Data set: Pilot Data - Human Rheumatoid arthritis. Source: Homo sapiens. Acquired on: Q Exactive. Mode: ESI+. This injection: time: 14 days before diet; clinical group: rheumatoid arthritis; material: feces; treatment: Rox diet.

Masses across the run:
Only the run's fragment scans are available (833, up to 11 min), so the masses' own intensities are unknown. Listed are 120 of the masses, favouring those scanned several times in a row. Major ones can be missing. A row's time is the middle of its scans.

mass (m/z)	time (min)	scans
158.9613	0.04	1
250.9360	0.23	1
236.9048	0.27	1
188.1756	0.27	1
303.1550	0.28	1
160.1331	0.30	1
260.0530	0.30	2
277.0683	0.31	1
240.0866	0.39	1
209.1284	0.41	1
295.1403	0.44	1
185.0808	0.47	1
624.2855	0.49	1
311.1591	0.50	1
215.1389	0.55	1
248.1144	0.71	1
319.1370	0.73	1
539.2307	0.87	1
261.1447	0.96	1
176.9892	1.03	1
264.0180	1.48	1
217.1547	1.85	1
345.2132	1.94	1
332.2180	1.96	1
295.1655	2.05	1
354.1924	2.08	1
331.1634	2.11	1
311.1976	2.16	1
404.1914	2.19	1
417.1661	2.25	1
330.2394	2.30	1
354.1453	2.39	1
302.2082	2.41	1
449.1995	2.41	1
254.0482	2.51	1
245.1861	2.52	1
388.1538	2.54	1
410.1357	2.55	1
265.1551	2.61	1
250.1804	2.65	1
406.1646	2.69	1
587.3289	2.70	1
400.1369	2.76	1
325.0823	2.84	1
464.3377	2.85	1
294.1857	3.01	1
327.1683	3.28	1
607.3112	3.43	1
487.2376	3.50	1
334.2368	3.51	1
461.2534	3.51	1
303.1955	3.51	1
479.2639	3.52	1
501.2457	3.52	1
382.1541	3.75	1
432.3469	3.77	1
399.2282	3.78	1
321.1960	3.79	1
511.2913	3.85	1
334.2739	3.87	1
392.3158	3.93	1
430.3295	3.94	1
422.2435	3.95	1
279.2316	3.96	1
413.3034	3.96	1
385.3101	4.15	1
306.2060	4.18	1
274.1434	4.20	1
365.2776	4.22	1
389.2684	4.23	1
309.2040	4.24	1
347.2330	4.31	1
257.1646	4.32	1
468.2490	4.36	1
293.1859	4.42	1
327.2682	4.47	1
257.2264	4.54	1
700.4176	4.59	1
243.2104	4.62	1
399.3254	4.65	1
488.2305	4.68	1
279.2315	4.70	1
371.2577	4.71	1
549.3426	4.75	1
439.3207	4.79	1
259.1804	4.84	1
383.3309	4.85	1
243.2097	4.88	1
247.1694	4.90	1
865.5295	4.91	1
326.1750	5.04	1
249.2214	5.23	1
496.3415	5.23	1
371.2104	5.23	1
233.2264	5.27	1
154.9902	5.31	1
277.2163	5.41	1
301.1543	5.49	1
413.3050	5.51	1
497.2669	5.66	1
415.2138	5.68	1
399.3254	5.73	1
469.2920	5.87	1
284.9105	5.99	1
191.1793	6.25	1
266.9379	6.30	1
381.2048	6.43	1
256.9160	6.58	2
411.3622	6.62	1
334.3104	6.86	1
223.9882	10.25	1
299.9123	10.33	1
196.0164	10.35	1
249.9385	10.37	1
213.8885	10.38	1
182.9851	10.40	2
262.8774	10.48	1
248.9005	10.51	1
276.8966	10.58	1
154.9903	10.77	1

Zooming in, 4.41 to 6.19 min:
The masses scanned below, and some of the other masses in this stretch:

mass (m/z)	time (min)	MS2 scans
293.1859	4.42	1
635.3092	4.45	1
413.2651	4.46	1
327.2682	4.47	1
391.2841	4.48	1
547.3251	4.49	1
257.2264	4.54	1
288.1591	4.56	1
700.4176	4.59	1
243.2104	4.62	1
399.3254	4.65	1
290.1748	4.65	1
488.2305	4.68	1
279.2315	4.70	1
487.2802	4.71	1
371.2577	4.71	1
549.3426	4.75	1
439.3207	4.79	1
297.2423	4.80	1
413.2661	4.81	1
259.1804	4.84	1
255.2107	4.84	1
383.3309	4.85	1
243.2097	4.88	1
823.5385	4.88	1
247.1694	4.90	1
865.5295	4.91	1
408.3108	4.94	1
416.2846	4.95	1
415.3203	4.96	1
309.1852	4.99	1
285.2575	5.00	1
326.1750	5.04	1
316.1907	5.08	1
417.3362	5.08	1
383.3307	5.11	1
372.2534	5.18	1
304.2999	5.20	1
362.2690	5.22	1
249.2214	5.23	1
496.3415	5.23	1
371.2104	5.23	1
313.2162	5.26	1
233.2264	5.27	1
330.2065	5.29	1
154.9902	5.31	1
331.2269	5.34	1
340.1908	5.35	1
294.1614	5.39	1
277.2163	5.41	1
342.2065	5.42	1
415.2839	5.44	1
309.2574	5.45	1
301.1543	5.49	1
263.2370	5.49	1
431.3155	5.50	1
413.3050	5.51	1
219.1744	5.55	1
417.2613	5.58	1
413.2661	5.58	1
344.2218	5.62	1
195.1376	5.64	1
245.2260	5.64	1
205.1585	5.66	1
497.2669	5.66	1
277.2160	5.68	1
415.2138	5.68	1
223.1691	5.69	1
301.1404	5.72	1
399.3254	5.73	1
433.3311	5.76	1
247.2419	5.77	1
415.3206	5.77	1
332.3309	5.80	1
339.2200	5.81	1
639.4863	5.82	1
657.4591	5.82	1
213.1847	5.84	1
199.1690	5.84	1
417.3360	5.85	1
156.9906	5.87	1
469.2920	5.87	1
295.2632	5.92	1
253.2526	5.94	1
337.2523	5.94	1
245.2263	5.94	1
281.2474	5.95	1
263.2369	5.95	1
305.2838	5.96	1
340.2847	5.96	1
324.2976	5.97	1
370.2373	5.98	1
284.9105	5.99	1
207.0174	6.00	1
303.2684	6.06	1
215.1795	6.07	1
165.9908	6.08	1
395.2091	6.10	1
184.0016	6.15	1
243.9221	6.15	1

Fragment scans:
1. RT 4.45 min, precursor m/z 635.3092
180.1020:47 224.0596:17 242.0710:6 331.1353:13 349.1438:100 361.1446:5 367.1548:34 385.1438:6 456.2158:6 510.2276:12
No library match. Tentative formulas, best first: C37H44N2NaO6+ 0.15.

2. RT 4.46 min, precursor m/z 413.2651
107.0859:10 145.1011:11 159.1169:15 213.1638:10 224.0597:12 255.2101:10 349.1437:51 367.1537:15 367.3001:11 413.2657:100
Tentative composition C24H38NaO4+.
Peak assignments: m/z 413.2657 C24H38NaO4+ precursor; m/z 255.2101 C19H27+; m/z 213.1638 C16H21+; m/z 159.1169 C12H15+; m/z 145.1011 C11H13+; m/z 107.0859 C8H11+

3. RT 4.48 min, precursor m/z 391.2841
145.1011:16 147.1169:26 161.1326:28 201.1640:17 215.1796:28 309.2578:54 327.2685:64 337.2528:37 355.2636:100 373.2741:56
C24H38O4, seen as [M+H]+. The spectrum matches 12-Ketolithocholic acid, CC(CCC(=O)O)C1CCC2C3CCC4CC(O)CCC4(C)C3CC(=O)C12C (MSI level 2). Stereochemistry is not determined. (Steroids and steroid derivatives).
Peak assignments: m/z 373.2741 C24H37O3+ loss of H2O; m/z 355.2636 C24H35O2+ loss of 2 H2O; m/z 337.2528 C24H33O+ loss of 3 H2O; m/z 327.2685 C23H35O+ loss of CH2O2 + H2O; m/z 309.2578 C23H33+; m/z 215.1796 C16H23+; m/z 201.1640 C15H21+; m/z 161.1326 C12H17+; m/z 147.1169 C11H15+; m/z 145.1011 C11H13+

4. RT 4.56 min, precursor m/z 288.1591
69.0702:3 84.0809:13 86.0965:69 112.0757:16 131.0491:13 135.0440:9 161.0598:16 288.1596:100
[M+H]+ of C17H21NO3; a weak lead is Piperanine, O=C(C=CCCc1ccc2c(c1)OCO2)N1CCCCC1 or something close to it. Likely class: Benzodioxoles.
Peak assignments: m/z 288.1596 C17H22NO3+ precursor; m/z 161.0598 C10H9O2+; m/z 135.0440 C8H7O2+; m/z 131.0491 C9H7O+; m/z 112.0757 C6H10NO+; m/z 86.0965 C5H12N+; m/z 84.0809 C5H10N+; m/z 69.0702 C5H9+

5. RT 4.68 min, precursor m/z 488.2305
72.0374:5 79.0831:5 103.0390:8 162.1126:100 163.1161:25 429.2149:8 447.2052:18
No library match. No confident formula. Low-mass fragments fit 162.1126 C7H16NO3+, 103.0390 C4H7O3+.

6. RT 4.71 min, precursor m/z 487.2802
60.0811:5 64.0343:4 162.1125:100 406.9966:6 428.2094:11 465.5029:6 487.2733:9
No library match. Tentative formulas, best first: C27H39N2O6+ 0.14. Low-mass fragments fit 162.1125 C7H16NO3+, 60.0811 C3H10N+.

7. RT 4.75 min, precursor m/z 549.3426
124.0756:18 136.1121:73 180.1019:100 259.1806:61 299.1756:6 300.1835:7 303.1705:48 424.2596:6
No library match. No confident formula. Low-mass fragments fit 136.1121 C9H14N+, 124.0756 C7H10NO+.

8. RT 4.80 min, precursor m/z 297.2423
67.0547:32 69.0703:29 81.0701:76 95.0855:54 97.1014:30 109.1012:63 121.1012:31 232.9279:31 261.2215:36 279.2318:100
A weak lead: FA 18:1;O2, C18H34O4, [M+H-H2O]+.
Peak assignments: m/z 279.2318 C18H31O2+ loss of H2O; m/z 261.2215 C18H29O+ loss of 2 H2O; m/z 121.1012 C9H13+; m/z 109.1012 C8H13+; m/z 97.1014 C7H13+; m/z 95.0855 C7H11+; m/z 81.0701 C6H9+; m/z 69.0703 C5H9+; m/z 67.0547 C5H7+

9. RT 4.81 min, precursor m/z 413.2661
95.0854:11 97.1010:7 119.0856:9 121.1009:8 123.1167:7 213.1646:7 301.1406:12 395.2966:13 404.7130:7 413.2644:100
Ion C24H38NaO4+, likely [M+Na]+ of C24H38O4; structure open.
Peak assignments: m/z 413.2644 C24H38NaO4+ precursor; m/z 301.1406 C16H22NaO4+; m/z 213.1646 C16H21+; m/z 123.1167 C9H15+; m/z 121.1009 C9H13+; m/z 119.0856 C9H11+; m/z 97.1010 C7H13+; m/z 95.0854 C7H11+
Chance of each structure for C24H38O4 [M+Na]+: Apocholic acid, CC(CCC(=O)O)C1CCC2=C3CCC4CC(O)CCC4(C)C3CC(O)C21C: 0.32; none of these: 0.68

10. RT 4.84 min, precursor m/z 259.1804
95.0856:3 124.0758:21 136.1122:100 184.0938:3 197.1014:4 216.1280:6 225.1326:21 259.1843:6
Tentative composition C16H23N2O+.
Peak assignments: m/z 136.1122 C9H14N+; m/z 124.0758 C7H10NO+

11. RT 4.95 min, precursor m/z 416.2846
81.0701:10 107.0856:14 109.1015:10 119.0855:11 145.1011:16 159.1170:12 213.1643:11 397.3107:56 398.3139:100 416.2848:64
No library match. No confident formula. Low-mass fragments fit 159.1170 C12H15+, 145.1011 C11H13+, 119.0855 C9H11+, 109.1015 C8H13+, 107.0856 C8H11+, 81.0701 C6H9+.

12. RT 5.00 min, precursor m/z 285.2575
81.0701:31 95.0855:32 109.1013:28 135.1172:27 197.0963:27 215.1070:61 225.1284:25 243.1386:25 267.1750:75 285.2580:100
Ion formula C21H33+; adduct and structure open. This scan alone may not settle the call.
Peak assignments: m/z 285.2580 C21H33+ precursor; m/z 135.1172 C10H15+; m/z 109.1013 C8H13+; m/z 95.0855 C7H11+; m/z 81.0701 C6H9+

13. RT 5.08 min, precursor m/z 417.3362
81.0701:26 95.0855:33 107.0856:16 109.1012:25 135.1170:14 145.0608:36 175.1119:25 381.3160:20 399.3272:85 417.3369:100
Ion C27H45O3+, likely [M+H]+ of C27H44O3; structure open. Likely class: Steroids and steroid derivatives.
Peak assignments: m/z 417.3369 C27H45O3+ precursor; m/z 381.3160 C27H41O+ loss of 2 H2O; m/z 175.1119 C12H15O+; m/z 135.1170 C10H15+; m/z 109.1012 C8H13+; m/z 107.0856 C8H11+; m/z 95.0855 C7H11+; m/z 81.0701 C6H9+
Chance of each structure for C27H44O3 [M+H]+: 3beta,26-dihydroxycholest-5-en-7-one, CC(CO)CCCC(C)C1CCC2C3C(=O)C=C4CC(O)CCC4(C)C3CCC12C: 0.14; 7-keto-25-hydroxycholesterol, CC(CCCC(C)(C)O)C1CCC2C3C(=O)C=C4CC(O)CCC4(C)C3CCC12C: 0.04; CC(CCC(C)(C)O)C1CCC2C3C(=O)C=C4CC(C)(O)CCC4(C)C3CCC12C: 0.03; none of these: 0.79

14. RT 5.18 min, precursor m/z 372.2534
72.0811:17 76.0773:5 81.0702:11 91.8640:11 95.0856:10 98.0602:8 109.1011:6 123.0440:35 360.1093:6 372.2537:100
Tentative composition C23H34NO3+.
Peak assignments: m/z 372.2537 C23H34NO3+ precursor; m/z 123.0440 C7H7O2+; m/z 109.1011 C8H13+; m/z 98.0602 C5H8NO+; m/z 95.0856 C7H11+; m/z 81.0702 C6H9+; m/z 72.0811 C4H10N+

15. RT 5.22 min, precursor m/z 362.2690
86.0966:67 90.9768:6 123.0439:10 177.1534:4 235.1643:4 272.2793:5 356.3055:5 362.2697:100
Ion C22H36NO3+, likely [M+H]+ of C22H35NO3; structure open.
Peak assignments: m/z 362.2697 C22H36NO3+ precursor; m/z 123.0439 C7H7O2+; m/z 86.0966 C5H12N+
Chance of each structure for C22H35NO3 [M+H]+: O=C(CCCCCCCCCCc1ccc(O)c(O)c1)N1CCCCC1 (in silico): 0.21; none of these: 0.79

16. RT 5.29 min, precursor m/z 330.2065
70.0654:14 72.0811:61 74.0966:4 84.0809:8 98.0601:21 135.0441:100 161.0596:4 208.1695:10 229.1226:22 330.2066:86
Tentatively Piperamide-C9:1, O=C(CCCCCCC=Cc1ccc2c(c1)OCO2)N1CCCC1 (C20H27NO3, [M+H]+). Likely class: Benzodioxoles.
Peak assignments: m/z 330.2066 C20H28NO3+ precursor; m/z 229.1226 C15H17O2+; m/z 208.1695 C13H22NO+; m/z 135.0441 C8H7O2+; m/z 98.0601 C5H8NO+; m/z 84.0809 C5H10N+; m/z 74.0966 C4H12N+; m/z 72.0811 C4H10N+; m/z 70.0654 C4H8N+
Chance of each structure for C20H27NO3 [M+H]+: Piperamide-C9:1, O=C(CCCCCCC=Cc1ccc2c(c1)OCO2)N1CCCC1: 0.67; none of these: 0.33

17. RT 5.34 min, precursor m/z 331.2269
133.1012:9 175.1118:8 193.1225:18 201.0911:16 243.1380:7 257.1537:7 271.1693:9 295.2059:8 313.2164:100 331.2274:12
[M+H]+ of C21H30O3; a weak lead is 11-Hydroxy-THC, CCCCCc1cc(O)c2c(c1)OC(C)(C)C1CCC(CO)=CC21 or something close to it.
Peak assignments: m/z 331.2274 C21H31O3+ precursor; m/z 313.2164 C21H29O2+ loss of H2O; m/z 295.2059 C21H27O+ loss of 2 H2O; m/z 271.1693 C18H23O2+ loss of C3H8O; m/z 257.1537 C17H21O2+ loss of C4H10O; m/z 243.1380 C16H19O2+ loss of C5H12O; m/z 201.0911 C13H13O2+; m/z 193.1225 C12H17O2+; m/z 175.1118 C12H15O+; m/z 133.1012 C10H13+
Chance of each structure for C21H30O3 [M+H]+: 11-Hydroxy-THC, CCCCCc1cc(O)c2c(c1)OC(C)(C)C1CCC(CO)=CC21: 0.37; 7-Hydroxycannabidiol, C=C(C)C1CCC(CO)=CC1c1c(O)cc(CCCCC)cc1O: 0.18; 8-Hydroxy-delta-9-THC, CCCCCc1cc(O)c2c(c1)OC(C)(C)C1CC(O)C(C)=CC21: 0.11; 6beta-hydroxycannabidiol, C=C(C)C1CC(O)C(C)=CC1c1c(O)cc(CCCCC)cc1O: 0.09; CCCCCc1cc(O)c2c(c1)OC(C)(C)C1CC=C(C)C(O)C21: 0.04; none of these: 0.21

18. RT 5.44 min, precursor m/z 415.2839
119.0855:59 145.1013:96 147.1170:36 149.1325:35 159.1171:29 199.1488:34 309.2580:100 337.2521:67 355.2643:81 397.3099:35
Tentative composition C26H39O4+. Likely class: Steroids and steroid derivatives.
Peak assignments: m/z 355.2643 C24H35O2+ loss of C2H4O2; m/z 337.2521 C24H33O+ loss of C2H6O3; m/z 309.2580 C23H33+; m/z 199.1488 C15H19+; m/z 159.1171 C12H15+; m/z 149.1325 C11H17+; m/z 147.1170 C11H15+; m/z 145.1013 C11H13+; m/z 119.0855 C9H11+
Chance of each structure for C26H40O5 [M+H-H2O]+: CC(=O)OC1CCC2(C)C(CCC3C2CC(=O)C2(C)C(C(C)CCC(=O)O)CCC32)C1: 0.21; none of these: 0.79

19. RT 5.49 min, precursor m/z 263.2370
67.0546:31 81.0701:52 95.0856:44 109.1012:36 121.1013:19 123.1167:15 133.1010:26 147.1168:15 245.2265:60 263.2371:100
Ion formula C18H31O+; adduct and structure open. Likely class: Fatty Acyls.
Peak assignments: m/z 263.2371 C18H31O+ precursor; m/z 245.2265 C18H29+ loss of H2O; m/z 147.1168 C11H15+; m/z 133.1010 C10H13+; m/z 123.1167 C9H15+; m/z 121.1013 C9H13+; m/z 109.1012 C8H13+; m/z 95.0856 C7H11+; m/z 81.0701 C6H9+; m/z 67.0546 C5H7+

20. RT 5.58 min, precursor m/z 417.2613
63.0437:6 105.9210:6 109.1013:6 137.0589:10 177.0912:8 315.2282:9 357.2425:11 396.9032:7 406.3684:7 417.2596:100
Tentative composition C23H38NaO5+.
Peak assignments: m/z 417.2596 C23H38NaO5+ precursor; m/z 357.2425 C23H33O3+; m/z 177.0912 C11H13O2+; m/z 137.0589 C8H9O2+; m/z 109.1013 C8H13+; m/z 63.0437 C2H7O2+

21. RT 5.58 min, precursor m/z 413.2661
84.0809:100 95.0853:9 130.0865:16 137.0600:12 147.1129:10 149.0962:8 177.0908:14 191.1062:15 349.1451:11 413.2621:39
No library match. No confident formula. Low-mass fragments fit 149.0962 C10H13O+, 147.1129 C6H15N2O2+, 137.0600 C8H9O2+, 130.0865 C6H12NO2+, 95.0853 C7H11+, 84.0809 C5H10N+. Possible markers: 84.0809 (lysine or pipecolate immonium).

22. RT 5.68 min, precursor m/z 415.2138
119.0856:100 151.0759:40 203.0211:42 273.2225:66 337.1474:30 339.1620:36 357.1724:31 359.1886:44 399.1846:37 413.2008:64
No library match. No confident formula. Low-mass fragments fit 151.0759 C9H11O2+, 119.0856 C9H11+.

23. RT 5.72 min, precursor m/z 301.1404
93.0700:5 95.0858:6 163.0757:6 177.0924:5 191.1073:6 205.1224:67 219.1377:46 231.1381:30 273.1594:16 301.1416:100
Tentative composition C16H22NaO4+. This scan alone may not settle the call.
Peak assignments: m/z 301.1416 C16H22NaO4+ precursor; m/z 231.1381 C15H19O2+ loss of CH3NaO2; m/z 219.1377 C14H19O2+ loss of C2H3NaO2; m/z 205.1224 C13H17O2+ loss of C3H5NaO2; m/z 191.1073 C12H15O2+; m/z 163.0757 C10H11O2+; m/z 95.0858 C7H11+; m/z 93.0700 C7H9+

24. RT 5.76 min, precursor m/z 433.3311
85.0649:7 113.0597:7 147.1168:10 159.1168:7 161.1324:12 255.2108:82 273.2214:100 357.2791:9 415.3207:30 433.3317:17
[M+H]+ of C27H44O4; a weak lead is Barbourgenin, CC1C2C(CC3C4CCC5CC(O)CCC5(C)C4CCC32C)OC12CCC(CO)CO2 or something close to it.
Peak assignments: m/z 433.3317 C27H45O4+ precursor; m/z 415.3207 C27H43O3+ loss of H2O; m/z 357.2791 C24H37O2+ loss of C3H8O2; m/z 273.2214 C19H29O+; m/z 255.2108 C19H27+; m/z 161.1324 C12H17+; m/z 159.1168 C12H15+; m/z 147.1168 C11H15+; m/z 113.0597 C6H9O2+; m/z 85.0649 C5H9O+
Chance of each structure for C27H44O4 [M+H]+: Barbourgenin, CC1C2C(CC3C4CCC5CC(O)CCC5(C)C4CCC32C)OC12CCC(CO)CO2: 0.05; CC1C2C(CC3C4CCC5CC(O)CCC5(C)C4CCC32C)OC12CCC(C)(O)CO2: 0.05; CC1COC2(OC3CC4C5CCC6CC(O)CCC6(C)C5CCC4(C)C3C2C)C(O)C1: 0.04; CC1COC(C2(O)OC3CC4C5CCC6CC(O)CCC6(C)C5CCC4(C)C3C2C)C1: 0.03; none of these: 0.83

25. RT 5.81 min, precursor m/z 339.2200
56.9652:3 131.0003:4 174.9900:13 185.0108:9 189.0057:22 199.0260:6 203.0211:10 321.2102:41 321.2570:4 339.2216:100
Reads as metal adduct ion.

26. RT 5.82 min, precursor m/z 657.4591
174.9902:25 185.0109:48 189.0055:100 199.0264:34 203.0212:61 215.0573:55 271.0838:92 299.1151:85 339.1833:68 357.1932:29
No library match. Tentative formulas, best first: C35H66N2O7P+ 0.16.

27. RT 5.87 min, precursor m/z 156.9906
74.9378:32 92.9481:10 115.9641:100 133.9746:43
Reads as inorganic or metal-containing ion.

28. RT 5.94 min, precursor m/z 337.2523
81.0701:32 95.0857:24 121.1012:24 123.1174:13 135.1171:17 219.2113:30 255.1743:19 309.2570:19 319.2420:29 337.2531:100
Tentative composition C24H33O+.
Peak assignments: m/z 337.2531 C24H33O+ precursor; m/z 319.2420 C24H31+ loss of H2O; m/z 309.2570 C23H33+ loss of CO; m/z 255.1743 C18H23O+ loss of C6H10; m/z 219.2113 C16H27+; m/z 135.1171 C10H15+; m/z 123.1174 C9H15+; m/z 121.1012 C9H13+; m/z 95.0857 C7H11+; m/z 81.0701 C6H9+

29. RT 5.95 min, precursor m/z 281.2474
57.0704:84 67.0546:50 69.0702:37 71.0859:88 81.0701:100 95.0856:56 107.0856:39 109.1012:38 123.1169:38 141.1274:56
Ion formula C18H33O2+; adduct and structure open. Likely class: Fatty Acyls.
Peak assignments: m/z 141.1274 C9H17O+; m/z 123.1169 C9H15+; m/z 109.1012 C8H13+; m/z 107.0856 C8H11+; m/z 95.0856 C7H11+; m/z 81.0701 C6H9+; m/z 71.0859 C5H11+; m/z 69.0702 C5H9+; m/z 67.0546 C5H7+; m/z 57.0704 C4H9+

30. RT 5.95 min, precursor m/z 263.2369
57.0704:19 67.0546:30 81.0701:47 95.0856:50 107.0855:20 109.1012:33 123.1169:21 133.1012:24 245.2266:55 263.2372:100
Ion formula C18H31O+; adduct and structure open. Likely class: Fatty Acyls.
Peak assignments: m/z 263.2372 C18H31O+ precursor; m/z 245.2266 C18H29+ loss of H2O; m/z 133.1012 C10H13+; m/z 123.1169 C9H15+; m/z 109.1012 C8H13+; m/z 107.0855 C8H11+; m/z 95.0856 C7H11+; m/z 81.0701 C6H9+; m/z 67.0546 C5H7+; m/z 57.0704 C4H9+

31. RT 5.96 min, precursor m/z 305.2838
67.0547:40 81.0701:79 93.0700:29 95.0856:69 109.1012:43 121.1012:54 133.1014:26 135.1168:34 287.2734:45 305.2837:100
Ion formula C21H37O+; adduct and structure open.
Peak assignments: m/z 305.2837 C21H37O+ precursor; m/z 287.2734 C21H35+ loss of H2O; m/z 135.1168 C10H15+; m/z 133.1014 C10H13+; m/z 121.1012 C9H13+; m/z 109.1012 C8H13+; m/z 95.0856 C7H11+; m/z 93.0700 C7H9+; m/z 81.0701 C6H9+; m/z 67.0547 C5H7+

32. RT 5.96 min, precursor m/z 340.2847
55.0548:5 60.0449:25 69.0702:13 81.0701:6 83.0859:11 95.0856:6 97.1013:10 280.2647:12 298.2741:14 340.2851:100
Ion formula C20H38NO3+; adduct and structure open.
Peak assignments: m/z 340.2851 C20H38NO3+ precursor; m/z 298.2741 C18H36NO2+ loss of C2H2O; m/z 97.1013 C7H13+; m/z 95.0856 C7H11+; m/z 83.0859 C6H11+; m/z 81.0701 C6H9+; m/z 69.0702 C5H9+; m/z 60.0449 C2H6NO+; m/z 55.0548 C4H7+

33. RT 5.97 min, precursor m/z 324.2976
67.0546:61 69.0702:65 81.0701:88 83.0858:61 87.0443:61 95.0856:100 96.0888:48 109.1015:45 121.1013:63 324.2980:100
Ion formula C21H39O2+; adduct and structure open. What was isolated is the M+1 isotope of that ion.

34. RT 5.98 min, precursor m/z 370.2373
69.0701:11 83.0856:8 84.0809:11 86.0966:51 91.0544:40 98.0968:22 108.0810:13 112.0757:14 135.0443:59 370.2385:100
Ion C23H32NO3+, likely [M+H]+ of C23H31NO3; structure open. Likely class: Benzodioxoles.
Peak assignments: m/z 370.2385 C23H32NO3+ precursor; m/z 135.0443 C8H7O2+; m/z 112.0757 C6H10NO+; m/z 108.0810 C7H10N+; m/z 98.0968 C6H12N+; m/z 91.0544 C7H7+; m/z 86.0966 C5H12N+; m/z 84.0809 C5H10N+; m/z 83.0856 C6H11+; m/z 69.0701 C5H9+
Chance of each structure for C23H31NO3 [M+H]+: O=C(C=CCCCCCCC=Cc1ccc2c(c1)OCO2)N1CCCCC1: 0.47; none of these: 0.53

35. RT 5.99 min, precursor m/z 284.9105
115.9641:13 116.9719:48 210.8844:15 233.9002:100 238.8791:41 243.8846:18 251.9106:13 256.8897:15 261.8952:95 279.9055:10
Reads as inorganic or metal-containing ion.

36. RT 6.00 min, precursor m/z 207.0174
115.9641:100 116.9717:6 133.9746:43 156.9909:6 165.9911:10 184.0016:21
Reads as inorganic or metal-containing ion. This scan alone may not settle the call.

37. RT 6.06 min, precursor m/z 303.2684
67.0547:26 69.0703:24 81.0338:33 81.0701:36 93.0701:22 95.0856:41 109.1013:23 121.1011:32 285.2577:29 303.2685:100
Ion formula C21H35O+; adduct and structure open.
Peak assignments: m/z 303.2685 C21H35O+ precursor; m/z 285.2577 C21H33+ loss of H2O; m/z 121.1011 C9H13+; m/z 109.1013 C8H13+; m/z 95.0856 C7H11+; m/z 93.0701 C7H9+; m/z 81.0701 C6H9+; m/z 81.0338 C5H5O+; m/z 69.0703 C5H9+; m/z 67.0547 C5H7+
Chance of each structure for C21H34O [M+H]+: 2-[(8Z,11Z)-heptadeca-8,11-dienyl]furan, CCCCCC=CCC=CCCCCCCCc1ccco1: 0.11; none of these: 0.89

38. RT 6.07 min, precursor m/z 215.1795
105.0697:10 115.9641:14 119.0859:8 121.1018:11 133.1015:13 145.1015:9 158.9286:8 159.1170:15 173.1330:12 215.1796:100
Ion formula C16H23+; adduct and structure open.
Peak assignments: m/z 215.1796 C16H23+ precursor; m/z 173.1330 C13H17+ loss of C3H6; m/z 159.1170 C12H15+ loss of C4H8; m/z 145.1015 C11H13+ loss of C5H10; m/z 133.1015 C10H13+ loss of C6H10; m/z 121.1018 C9H13+ loss of C7H10; m/z 119.0859 C9H11+ loss of C7H12; m/z 105.0697 C8H9+

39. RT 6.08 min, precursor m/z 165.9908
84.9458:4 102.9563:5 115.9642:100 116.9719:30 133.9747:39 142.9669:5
Reads as inorganic or metal-containing ion.

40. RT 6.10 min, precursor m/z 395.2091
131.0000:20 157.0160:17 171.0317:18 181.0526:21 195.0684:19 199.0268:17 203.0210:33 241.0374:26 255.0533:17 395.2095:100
Reads as metal adduct ion.

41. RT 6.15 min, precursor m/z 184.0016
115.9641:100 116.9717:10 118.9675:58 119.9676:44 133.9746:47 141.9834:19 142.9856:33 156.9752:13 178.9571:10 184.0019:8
Reads as inorganic or metal-containing ion.

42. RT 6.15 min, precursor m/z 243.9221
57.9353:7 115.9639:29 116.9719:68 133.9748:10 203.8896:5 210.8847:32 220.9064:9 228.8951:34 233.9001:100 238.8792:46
Reads as inorganic or metal-containing ion.

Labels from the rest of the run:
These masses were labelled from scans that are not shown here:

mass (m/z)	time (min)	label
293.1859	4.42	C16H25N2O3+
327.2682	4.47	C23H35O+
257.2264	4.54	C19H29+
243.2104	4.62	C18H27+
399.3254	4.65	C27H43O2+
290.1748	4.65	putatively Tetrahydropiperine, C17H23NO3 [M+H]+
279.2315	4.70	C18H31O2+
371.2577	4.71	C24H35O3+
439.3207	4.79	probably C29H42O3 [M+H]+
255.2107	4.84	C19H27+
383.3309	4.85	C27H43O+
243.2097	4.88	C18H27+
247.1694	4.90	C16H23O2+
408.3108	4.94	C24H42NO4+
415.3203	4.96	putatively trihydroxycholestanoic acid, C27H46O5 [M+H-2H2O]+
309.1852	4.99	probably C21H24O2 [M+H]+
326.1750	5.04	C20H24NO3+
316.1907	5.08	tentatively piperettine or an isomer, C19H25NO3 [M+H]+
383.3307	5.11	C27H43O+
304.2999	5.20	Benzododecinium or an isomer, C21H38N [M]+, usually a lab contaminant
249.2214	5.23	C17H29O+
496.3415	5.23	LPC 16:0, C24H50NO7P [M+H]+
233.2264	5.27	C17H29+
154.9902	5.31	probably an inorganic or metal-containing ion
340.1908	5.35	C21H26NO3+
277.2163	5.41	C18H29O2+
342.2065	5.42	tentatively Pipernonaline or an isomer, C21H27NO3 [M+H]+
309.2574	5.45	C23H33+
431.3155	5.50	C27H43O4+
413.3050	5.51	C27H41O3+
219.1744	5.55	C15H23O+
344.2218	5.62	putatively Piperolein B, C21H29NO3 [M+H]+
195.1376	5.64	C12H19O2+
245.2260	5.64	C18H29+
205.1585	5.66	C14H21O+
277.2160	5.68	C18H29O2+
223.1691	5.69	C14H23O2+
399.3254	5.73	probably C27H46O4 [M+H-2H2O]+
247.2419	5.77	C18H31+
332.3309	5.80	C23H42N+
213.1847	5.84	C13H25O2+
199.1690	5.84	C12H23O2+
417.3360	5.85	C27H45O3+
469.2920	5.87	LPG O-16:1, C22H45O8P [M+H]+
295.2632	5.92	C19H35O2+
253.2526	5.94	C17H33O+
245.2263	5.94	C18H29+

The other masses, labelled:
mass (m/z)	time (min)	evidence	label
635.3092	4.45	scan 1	unknown
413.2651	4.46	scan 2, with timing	probably [M+Na]+ of the molecule that gives 391.2841 (putatively 12-Ketolithocholic acid)
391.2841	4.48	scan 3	putatively 12-Ketolithocholic acid, C24H38O4 [M+H]+
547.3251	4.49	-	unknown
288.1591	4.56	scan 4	tentatively Piperanine or an isomer, C17H21NO3 [M+H]+
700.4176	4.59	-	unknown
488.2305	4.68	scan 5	unknown
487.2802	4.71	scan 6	unknown
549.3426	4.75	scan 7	unknown
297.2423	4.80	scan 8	tentatively FA 18:1;O2, C18H34O4 [M+H-H2O]+
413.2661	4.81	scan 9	probably C24H38O4 [M+Na]+
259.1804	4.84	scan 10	tentatively C16H23N2O+
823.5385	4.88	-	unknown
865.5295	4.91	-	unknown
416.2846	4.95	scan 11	unknown
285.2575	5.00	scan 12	probably C21H33+
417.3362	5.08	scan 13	probably C27H44O3 [M+H]+
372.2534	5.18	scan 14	tentatively C23H34NO3+
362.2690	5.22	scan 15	probably C22H35NO3 [M+H]+
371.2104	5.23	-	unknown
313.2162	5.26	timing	probably [M+H-H2O]+ of the molecule that gives 331.2269 (tentatively 11-Hydroxy-THC or an isomer)
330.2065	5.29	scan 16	tentatively Piperamide-C9:1, C20H27NO3 [M+H]+
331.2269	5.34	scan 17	tentatively 11-Hydroxy-THC or an isomer, C21H30O3 [M+H]+
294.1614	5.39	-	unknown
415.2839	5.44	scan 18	tentatively C26H39O4+
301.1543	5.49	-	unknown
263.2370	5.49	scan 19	C18H31O+
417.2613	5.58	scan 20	tentatively C23H38NaO5+
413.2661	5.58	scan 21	unknown
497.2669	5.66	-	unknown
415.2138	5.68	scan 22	unknown
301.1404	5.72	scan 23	tentatively C16H22NaO4+
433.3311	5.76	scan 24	tentatively Barbourgenin or an isomer, C27H44O4 [M+H]+
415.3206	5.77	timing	probably [M+H-H2O]+ of the molecule that gives 433.3311 (tentatively Barbourgenin or an isomer)
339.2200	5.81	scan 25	probably a metal adduct ion
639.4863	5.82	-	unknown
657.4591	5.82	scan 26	unknown
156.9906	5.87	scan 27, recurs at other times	probably an inorganic or metal-containing ion (perhaps background, or a peak's tail)
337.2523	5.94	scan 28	tentatively C24H33O+
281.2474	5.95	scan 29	C18H33O2+
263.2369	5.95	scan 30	C18H31O+
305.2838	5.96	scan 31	C21H37O+
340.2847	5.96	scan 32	C20H38NO3+
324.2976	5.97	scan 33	perhaps an isotope peak of C21H39O2+
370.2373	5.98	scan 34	probably C23H31NO3 [M+H]+
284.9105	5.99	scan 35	probably an inorganic or metal-containing ion
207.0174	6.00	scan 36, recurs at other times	probably an inorganic or metal-containing ion (perhaps background, or a peak's tail)
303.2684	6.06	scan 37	C21H35O+
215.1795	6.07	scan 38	C16H23+
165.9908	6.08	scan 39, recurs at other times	probably an inorganic or metal-containing ion (perhaps background, or a peak's tail)
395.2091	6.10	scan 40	probably a metal adduct ion
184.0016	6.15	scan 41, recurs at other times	probably an inorganic or metal-containing ion (perhaps background, or a peak's tail)
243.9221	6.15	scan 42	probably an inorganic or metal-containing ion

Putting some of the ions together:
- At 4.48 min, 2 masses probably come from one molecule, putatively 12-Ketolithocholic acid (C24H38O4): 391.2841 [M+H]+ and 413.2651 [M+Na]+.
- At 5.34 min, 2 masses probably come from one molecule, tentatively 11-Hydroxy-THC or an isomer (C21H30O3): 331.2269 [M+H]+ and 313.2162 [M+H-H2O]+.
- At 5.76 min, 2 masses probably come from one molecule, tentatively Barbourgenin or an isomer (C27H44O4): 433.3311 [M+H]+ and 415.3206 [M+H-H2O]+.